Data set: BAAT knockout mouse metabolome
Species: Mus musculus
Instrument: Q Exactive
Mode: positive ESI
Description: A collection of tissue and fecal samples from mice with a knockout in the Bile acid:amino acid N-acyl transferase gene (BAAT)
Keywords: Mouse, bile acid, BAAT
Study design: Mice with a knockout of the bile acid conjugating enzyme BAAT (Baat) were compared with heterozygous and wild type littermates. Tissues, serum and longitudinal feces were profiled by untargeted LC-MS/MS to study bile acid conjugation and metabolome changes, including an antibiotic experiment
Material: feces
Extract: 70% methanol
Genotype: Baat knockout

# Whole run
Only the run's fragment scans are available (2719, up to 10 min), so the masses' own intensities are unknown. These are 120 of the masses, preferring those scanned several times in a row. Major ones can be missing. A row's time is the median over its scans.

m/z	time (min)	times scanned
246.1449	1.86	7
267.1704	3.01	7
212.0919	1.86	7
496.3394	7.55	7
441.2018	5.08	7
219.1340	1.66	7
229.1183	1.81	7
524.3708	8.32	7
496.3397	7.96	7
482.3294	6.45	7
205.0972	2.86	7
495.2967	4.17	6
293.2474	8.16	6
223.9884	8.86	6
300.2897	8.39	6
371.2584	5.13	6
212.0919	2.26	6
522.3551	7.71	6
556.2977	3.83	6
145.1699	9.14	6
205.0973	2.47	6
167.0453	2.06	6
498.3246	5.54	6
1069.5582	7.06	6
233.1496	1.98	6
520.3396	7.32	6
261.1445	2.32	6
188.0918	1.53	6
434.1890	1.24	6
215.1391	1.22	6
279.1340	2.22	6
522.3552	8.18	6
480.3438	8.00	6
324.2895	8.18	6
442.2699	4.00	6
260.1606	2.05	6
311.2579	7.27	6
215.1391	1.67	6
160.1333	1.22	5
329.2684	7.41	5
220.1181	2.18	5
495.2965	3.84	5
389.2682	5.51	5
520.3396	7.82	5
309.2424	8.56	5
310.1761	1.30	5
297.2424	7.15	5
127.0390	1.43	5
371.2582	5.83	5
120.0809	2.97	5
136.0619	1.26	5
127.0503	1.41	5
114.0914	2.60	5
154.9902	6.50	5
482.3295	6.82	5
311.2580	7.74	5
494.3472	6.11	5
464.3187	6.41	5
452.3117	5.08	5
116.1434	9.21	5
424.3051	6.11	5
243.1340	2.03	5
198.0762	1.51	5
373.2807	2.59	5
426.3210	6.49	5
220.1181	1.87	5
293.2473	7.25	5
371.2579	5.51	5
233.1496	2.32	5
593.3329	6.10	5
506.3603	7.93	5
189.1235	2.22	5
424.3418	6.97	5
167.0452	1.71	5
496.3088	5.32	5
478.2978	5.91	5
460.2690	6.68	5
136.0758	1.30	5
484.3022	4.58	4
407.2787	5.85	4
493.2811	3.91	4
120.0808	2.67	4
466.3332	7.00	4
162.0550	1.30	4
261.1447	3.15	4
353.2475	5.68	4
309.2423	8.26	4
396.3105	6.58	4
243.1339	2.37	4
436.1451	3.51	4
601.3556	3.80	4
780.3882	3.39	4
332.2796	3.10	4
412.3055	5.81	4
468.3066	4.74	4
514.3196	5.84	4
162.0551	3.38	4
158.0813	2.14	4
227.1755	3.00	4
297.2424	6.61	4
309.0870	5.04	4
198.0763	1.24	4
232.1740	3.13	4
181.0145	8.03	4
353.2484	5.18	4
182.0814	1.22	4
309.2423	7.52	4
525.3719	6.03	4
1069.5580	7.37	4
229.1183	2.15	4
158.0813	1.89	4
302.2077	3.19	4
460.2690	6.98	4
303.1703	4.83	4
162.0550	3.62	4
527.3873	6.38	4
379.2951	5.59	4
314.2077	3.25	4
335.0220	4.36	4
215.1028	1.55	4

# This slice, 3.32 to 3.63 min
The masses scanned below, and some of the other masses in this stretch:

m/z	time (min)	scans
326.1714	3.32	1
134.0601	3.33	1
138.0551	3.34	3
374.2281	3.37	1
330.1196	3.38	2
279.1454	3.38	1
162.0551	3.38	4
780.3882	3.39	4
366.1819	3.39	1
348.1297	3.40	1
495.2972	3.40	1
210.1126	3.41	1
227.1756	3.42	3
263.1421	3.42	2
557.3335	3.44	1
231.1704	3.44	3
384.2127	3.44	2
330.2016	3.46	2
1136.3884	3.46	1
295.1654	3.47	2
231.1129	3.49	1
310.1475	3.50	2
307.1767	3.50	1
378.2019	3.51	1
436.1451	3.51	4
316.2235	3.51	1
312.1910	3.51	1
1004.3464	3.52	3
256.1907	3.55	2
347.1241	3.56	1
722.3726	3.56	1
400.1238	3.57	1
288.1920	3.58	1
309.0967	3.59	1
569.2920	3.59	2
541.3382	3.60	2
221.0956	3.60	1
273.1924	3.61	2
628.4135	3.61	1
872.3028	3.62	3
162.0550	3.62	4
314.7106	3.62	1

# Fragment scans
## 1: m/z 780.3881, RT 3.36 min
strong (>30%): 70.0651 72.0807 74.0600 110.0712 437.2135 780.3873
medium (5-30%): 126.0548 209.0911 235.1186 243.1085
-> Ion formula probably C34H54N9O12+. Estimated probability 0.59.
Candidates for C34H53N9O12 [M+H]+, with the chance of each: CC(=O)NC(C(=O)NC(C(=O)NC(C(=O)N1CCCC1C(=O)N1CCCC1C(=O)NC(Cc1cnc[nH]1)C(=O)NC(CO)C(=O)O)C(C)C)C(C)O)C(C)O (in silico): 14%; other: 86%
Fragment ions: 70.0651 C4H8N+; 72.0807 C4H10N+; 74.0600 C3H8NO+; 110.0712 C5H8N3+; 126.0548 C6H8NO2+; 209.0911 C10H13N2O3+; 235.1186 C11H15N4O2+; 243.1085 C9H15N4O4+; 780.3873 precursor

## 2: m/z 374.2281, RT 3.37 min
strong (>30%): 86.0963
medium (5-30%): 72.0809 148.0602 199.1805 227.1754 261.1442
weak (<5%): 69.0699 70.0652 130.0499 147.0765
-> Tentatively Ile-Ile-Glu, CCC(C)C(N)C(=O)NC(C(=O)NC(CCC(=O)O)C(=O)O)C(C)CC or a related isomer (C17H31N3O6, [M+H]+). Estimated probability 0.51.
Candidates for C17H31N3O6 [M+H]+, with the chance of each: Ile-Ile-Glu, CCC(C)C(N)C(=O)NC(C(=O)NC(CCC(=O)O)C(=O)O)C(C)CC: 17%; Leu-Leu-Glu, CC(C)CC(N)C(=O)NC(CC(C)C)C(=O)NC(CCC(=O)O)C(=O)O: 10%; Ile-Leu-Glu, CCC(C)C(N)C(=O)NC(CC(C)C)C(=O)NC(CCC(=O)O)C(=O)O: 7%; Leu-Ile-Glu, CCC(C)C(NC(=O)C(N)CC(C)C)C(=O)NC(CCC(=O)O)C(=O)O: 5%; other: 61%
Fragment ions: 69.0699 C5H9+; 72.0809 C4H10N+; 86.0963 C5H12N+; 148.0602 C5H10NO4+; 199.1805 C11H23N2O+; 227.1754 C12H23N2O2+; 261.1442 C11H21N2O5+

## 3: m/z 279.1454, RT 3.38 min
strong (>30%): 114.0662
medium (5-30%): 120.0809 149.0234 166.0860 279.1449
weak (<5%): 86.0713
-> [M+H]+ of C13H18N4O3; probably CN(CC(=O)NC(Cc1ccccc1)C(=O)O)C(=N)N or a near isomer. Estimated probability 0.71.
Fragment ions: 114.0662 C4H8N3O+; 120.0809 C8H10N+; 149.0234 C8H5O3+; 166.0860 C9H12NO2+; 279.1449 precursor

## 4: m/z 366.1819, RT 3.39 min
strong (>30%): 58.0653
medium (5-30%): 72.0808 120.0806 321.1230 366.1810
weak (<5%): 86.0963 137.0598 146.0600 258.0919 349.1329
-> Small ions: 120.0806 C8H10N+, 72.0808 C4H10N+, 58.0653 C3H8N+. Candidate ion formulas, none certain: C21H24N3O3+, score 0.13.

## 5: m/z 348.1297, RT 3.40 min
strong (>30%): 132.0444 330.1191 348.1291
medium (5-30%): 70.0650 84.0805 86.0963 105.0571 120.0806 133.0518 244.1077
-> Ion formula probably C15H18N5O5+. This ion alone may not settle the call. Estimated probability 0.86.
Fragment ions: 70.0650 C4H8N+; 84.0805 C5H10N+; 86.0963 C5H12N+; 105.0571 C7H7N+•; 120.0806 C8H10N+; 132.0444 C8H6NO+; 244.1077 C13H14N3O2+; 330.1191 C15H16N5O4+ (loss of H2O); 348.1291 precursor

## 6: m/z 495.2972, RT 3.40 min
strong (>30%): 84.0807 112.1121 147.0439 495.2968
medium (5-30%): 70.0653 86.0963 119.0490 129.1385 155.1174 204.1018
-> Ion formula probably C28H39N4O4+. This spectrum alone may not be enough to confirm it. Estimated probability 0.55.
Candidates for C28H38N4O4 [M+H]+, with the chance of each: O=C1CC(c2ccc(O)cc2)NCCCNCCCCN(C(=O)C=Cc2ccc(O)cc2)CCCN1: 16%; other: 84%
Fragment ions: 70.0653 C4H8N+; 84.0807 C5H10N+; 86.0963 C5H12N+; 112.1121 C7H14N+; 119.0490 C8H7O+; 129.1385 C7H17N2+; 147.0439 C9H7O2+; 155.1174 C8H15N2O+; 204.1018 C12H14NO2+; 495.2968 precursor

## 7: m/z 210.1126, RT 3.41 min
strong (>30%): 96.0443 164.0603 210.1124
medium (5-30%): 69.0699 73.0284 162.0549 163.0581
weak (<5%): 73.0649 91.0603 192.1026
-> Ion formula probably C11H16NO3+. Estimated probability 0.76.
Candidates for C11H15NO3 [M+H]+, with the chance of each: 2-(3-hydroxypyridin-1-ium-1-yl)-4-methylpentanoate, CC(C)CC(C(=O)[O-])[n+]1cccc(O)c1: 14%; other: 86%
Fragment ions: 69.0699 C5H9+; 73.0284 C3H5O2+; 73.0649 C4H9O+; 96.0443 C5H6NO+; 162.0549 C9H8NO2+; 192.1026 C11H14NO2+ (loss of H2O); 210.1124 precursor

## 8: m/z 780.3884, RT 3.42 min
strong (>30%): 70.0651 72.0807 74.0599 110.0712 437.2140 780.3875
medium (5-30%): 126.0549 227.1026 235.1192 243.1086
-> Ion formula probably C34H54N9O12+. Estimated probability 0.59.
Candidates for C34H53N9O12 [M+H]+, with the chance of each: CC(=O)NC(C(=O)NC(C(=O)NC(C(=O)N1CCCC1C(=O)N1CCCC1C(=O)NC(Cc1cnc[nH]1)C(=O)NC(CO)C(=O)O)C(C)C)C(C)O)C(C)O (in silico): 14%; other: 86%
Fragment ions: 70.0651 C4H8N+; 72.0807 C4H10N+; 74.0599 C3H8NO+; 110.0712 C5H8N3+; 126.0549 C6H8NO2+; 227.1026 C10H15N2O4+; 235.1192 C11H15N4O2+; 243.1086 C9H15N4O4+; 780.3875 precursor

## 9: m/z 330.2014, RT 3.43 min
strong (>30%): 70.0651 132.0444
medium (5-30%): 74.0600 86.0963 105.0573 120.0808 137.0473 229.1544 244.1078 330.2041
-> Ion C15H28N3O5+, likely [M+H]+ of C15H27N3O5; structure open. Estimated probability 0.95. Likely class: Carboxylic acids and derivatives.
Candidates for C15H27N3O5 [M+H]+, with the chance of each: Thr-Leu-Pro, CC(C)CC(NC(=O)C(N)C(C)O)C(=O)N1CCCC1C(=O)O: 9%; Thr-Ile-Pro, CCC(C)C(NC(=O)C(N)C(C)O)C(=O)N1CCCC1C(=O)O: 9%; other: 82%
Fragment ions: 70.0651 C4H8N+; 74.0600 C3H8NO+; 86.0963 C5H12N+; 105.0573 C7H7N+•; 120.0808 C8H10N+; 132.0444 C8H6NO+; 137.0473 C7H7NO2+•; 229.1544 C11H21N2O3+; 330.2041 precursor

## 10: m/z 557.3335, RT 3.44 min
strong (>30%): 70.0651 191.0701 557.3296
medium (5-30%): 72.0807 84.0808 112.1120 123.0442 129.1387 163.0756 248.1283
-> Small ions: 129.1387 C7H17N2+, 123.0442 C7H7O2+, 112.1120 C7H14N+, 84.0808 C5H10N+, 72.0807 C4H10N+, 70.0651 C4H8N+. Candidate ion formulas, none certain: C30H45N4O6+, score 0.38.

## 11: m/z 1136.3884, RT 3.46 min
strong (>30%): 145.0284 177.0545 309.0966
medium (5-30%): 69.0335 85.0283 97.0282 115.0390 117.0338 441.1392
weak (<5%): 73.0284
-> Small ions: 115.0390 C5H7O3+, 97.0282 C5H5O2+, 85.0283 C4H5O2+, 69.0335 C4H5O+.

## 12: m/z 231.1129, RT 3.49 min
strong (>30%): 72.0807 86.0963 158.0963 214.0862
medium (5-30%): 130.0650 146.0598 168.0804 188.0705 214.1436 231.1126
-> [M+H]+ of C13H14N2O2, probably Tetrahydroharman-3-carboxylic acid, CC1NC(C(=O)O)Cc2c1[nH]c1ccccc21. Estimated probability 0.78.
Candidates for C13H14N2O2 [M+H]+, with the chance of each: Tetrahydroharman-3-carboxylic acid, CC1NC(C(=O)O)Cc2c1[nH]c1ccccc21: 78%; CC1c2c([nH]c3ccccc23)CNC1C(=O)O: 4%; other: 18%
Fragment ions: 72.0807 C4H10N+; 130.0650 C9H8N+ indolylmethyl (quinolinium); 146.0598 C9H8NO+ (loss of C4H7NO); 158.0963 C11H12N+ (loss of C2H3NO2); 168.0804 C12H10N+ (loss of CH5NO2); 188.0705 C11H10NO2+ (loss of C2H5N); 214.0862 C13H12NO2+ (loss of NH3); 231.1126 precursor

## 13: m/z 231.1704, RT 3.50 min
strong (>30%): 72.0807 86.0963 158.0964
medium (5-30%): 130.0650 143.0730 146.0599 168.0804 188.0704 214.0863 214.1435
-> The ion is C11H23N2O3+. Some main peaks are unassigned, so the spectrum may be mixed.

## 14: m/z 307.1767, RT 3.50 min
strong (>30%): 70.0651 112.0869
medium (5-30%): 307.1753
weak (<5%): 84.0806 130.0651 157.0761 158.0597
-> Candidate ion formulas, none certain: C15H23N4O3+, score 0.79. The first would be C15H22N4O3 as [M+H]+. Under C15H23N4O3+: fragment formulas: 112.0869 C5H10N3+, 70.0651 C4H8N+.

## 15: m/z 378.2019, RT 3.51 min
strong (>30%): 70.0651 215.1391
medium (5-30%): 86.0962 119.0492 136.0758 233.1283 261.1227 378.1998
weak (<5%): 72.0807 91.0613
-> Tentatively Tyr-Pro-Val, CC(C)C(NC(=O)C1CCCN1C(=O)C(N)Cc1ccc(O)cc1)C(=O)O or a related isomer (C19H27N3O5, [M+H]+). Estimated probability 0.70. Likely class: Carboxylic acids and derivatives.
Fragment ions: 70.0651 C4H8N+; 72.0807 C4H10N+; 86.0962 C5H12N+; 119.0492 C8H7O+; 136.0758 C8H10NO+; 215.1391 C10H19N2O3+; 233.1283 C13H17N2O2+; 261.1227 C14H17N2O3+; 378.1998 precursor

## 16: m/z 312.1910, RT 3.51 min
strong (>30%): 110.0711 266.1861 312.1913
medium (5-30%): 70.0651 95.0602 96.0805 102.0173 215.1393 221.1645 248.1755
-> Ion C15H26N3O4+, likely [M+H]+ of C15H25N3O4; structure open. Estimated probability 0.75. Likely class: Carboxylic acids and derivatives.
Candidates for C15H25N3O4 [M+H]+, with the chance of each: O=C(CCCCCCCCO)NC(Cc1cnc[nH]1)C(=O)O (in silico): 8%; CC1NC(=O)NC1CCCCCC(=O)N1CCCC1C(=O)O (in silico): 4%; other: 88%
Fragment ions: 70.0651 C4H8N+; 95.0602 C5H7N2+; 96.0805 C6H10N+; 110.0711 C5H8N3+; 215.1393 C10H19N2O3+ (loss of C5H7NO); 221.1645 C13H21N2O+ (loss of C2H5NO3); 248.1755 C14H22N3O+ (loss of CH2O2 + H2O); 266.1861 C14H24N3O2+ (loss of CH2O2); 312.1913 precursor

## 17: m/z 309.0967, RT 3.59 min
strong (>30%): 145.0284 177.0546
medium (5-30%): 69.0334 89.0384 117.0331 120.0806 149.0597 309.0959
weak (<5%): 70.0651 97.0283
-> Precursor loses C5H8O4 to 177.0546. Small ions: 120.0806 C8H10N+, 89.0384 C7H5+, 69.0334 C4H5O+.

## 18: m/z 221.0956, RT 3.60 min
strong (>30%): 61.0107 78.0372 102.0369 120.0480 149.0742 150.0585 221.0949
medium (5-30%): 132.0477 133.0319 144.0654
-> Ion formula probably C8H17N2O3S+. Estimated probability 0.73.
Candidates for C8H16N2O3S [M+H]+, with the chance of each: Alanyl-methionine, CSCCC(NC(=O)C(C)N)C(=O)O: 29%; 2-(3-aminopropanoylamino)-4-methylsulfanylbutanoic acid, CSCCC(NC(=O)CCN)C(=O)O: 4%; other: 67%
Fragment ions: 61.0107 C2H5S+; 78.0372 C2H8NS+; 102.0369 C4H8NS+; 120.0480 C4H10NOS+; 132.0477 C5H10NOS+ (loss of C3H7NO2); 133.0319 C5H9O2S+ (loss of C3H8N2O); 144.0654 C6H10NO3+ (loss of C2H7NS); 149.0742 C5H13N2OS+ (loss of C3H4O2); 150.0585 C5H12NO2S+ (loss of C3H5NO); 221.0949 precursor

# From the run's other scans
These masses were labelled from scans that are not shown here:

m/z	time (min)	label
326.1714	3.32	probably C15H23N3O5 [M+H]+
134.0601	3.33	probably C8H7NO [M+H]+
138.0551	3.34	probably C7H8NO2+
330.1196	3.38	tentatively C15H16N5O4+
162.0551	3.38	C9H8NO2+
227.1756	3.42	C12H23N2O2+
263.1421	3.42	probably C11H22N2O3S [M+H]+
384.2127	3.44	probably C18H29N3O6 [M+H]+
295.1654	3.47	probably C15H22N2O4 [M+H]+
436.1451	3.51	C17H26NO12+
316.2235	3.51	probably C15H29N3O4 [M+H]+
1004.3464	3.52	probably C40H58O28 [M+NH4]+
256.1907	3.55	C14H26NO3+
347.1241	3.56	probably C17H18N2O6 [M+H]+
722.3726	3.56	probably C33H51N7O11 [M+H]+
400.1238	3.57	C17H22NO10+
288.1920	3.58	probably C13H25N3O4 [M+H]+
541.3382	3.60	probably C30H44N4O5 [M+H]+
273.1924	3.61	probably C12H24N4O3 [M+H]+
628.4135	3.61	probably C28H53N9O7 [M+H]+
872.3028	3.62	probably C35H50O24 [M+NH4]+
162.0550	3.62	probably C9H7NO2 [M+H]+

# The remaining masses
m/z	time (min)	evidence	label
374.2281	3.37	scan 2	tentatively Ile-Ile-Glu or an isomer, C17H31N3O6 [M+H]+
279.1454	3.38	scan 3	likely CN(CC(=O)NC(Cc1ccccc1)C(=O)O)C(=N)N or an isomer, C13H18N4O3 [M+H]+
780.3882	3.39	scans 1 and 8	tentatively C34H54N9O12+
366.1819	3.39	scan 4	unknown
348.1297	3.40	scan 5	tentatively C15H18N5O5+
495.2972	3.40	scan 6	tentatively C28H39N4O4+
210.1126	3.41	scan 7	tentatively C11H16NO3+
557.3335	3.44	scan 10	unknown
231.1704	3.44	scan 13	probably C11H23N2O3+ (the spectrum may be mixed)
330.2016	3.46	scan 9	probably C15H27N3O5 [M+H]+
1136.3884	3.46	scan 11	unknown
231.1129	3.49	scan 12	likely Tetrahydroharman-3-carboxylic acid, C13H14N2O2 [M+H]+
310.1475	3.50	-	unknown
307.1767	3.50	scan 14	unknown
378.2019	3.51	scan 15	tentatively Tyr-Pro-Val or an isomer, C19H27N3O5 [M+H]+
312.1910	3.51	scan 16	probably C15H25N3O4 [M+H]+
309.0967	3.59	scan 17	unknown
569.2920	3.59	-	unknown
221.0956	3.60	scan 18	tentatively C8H17N2O3S+
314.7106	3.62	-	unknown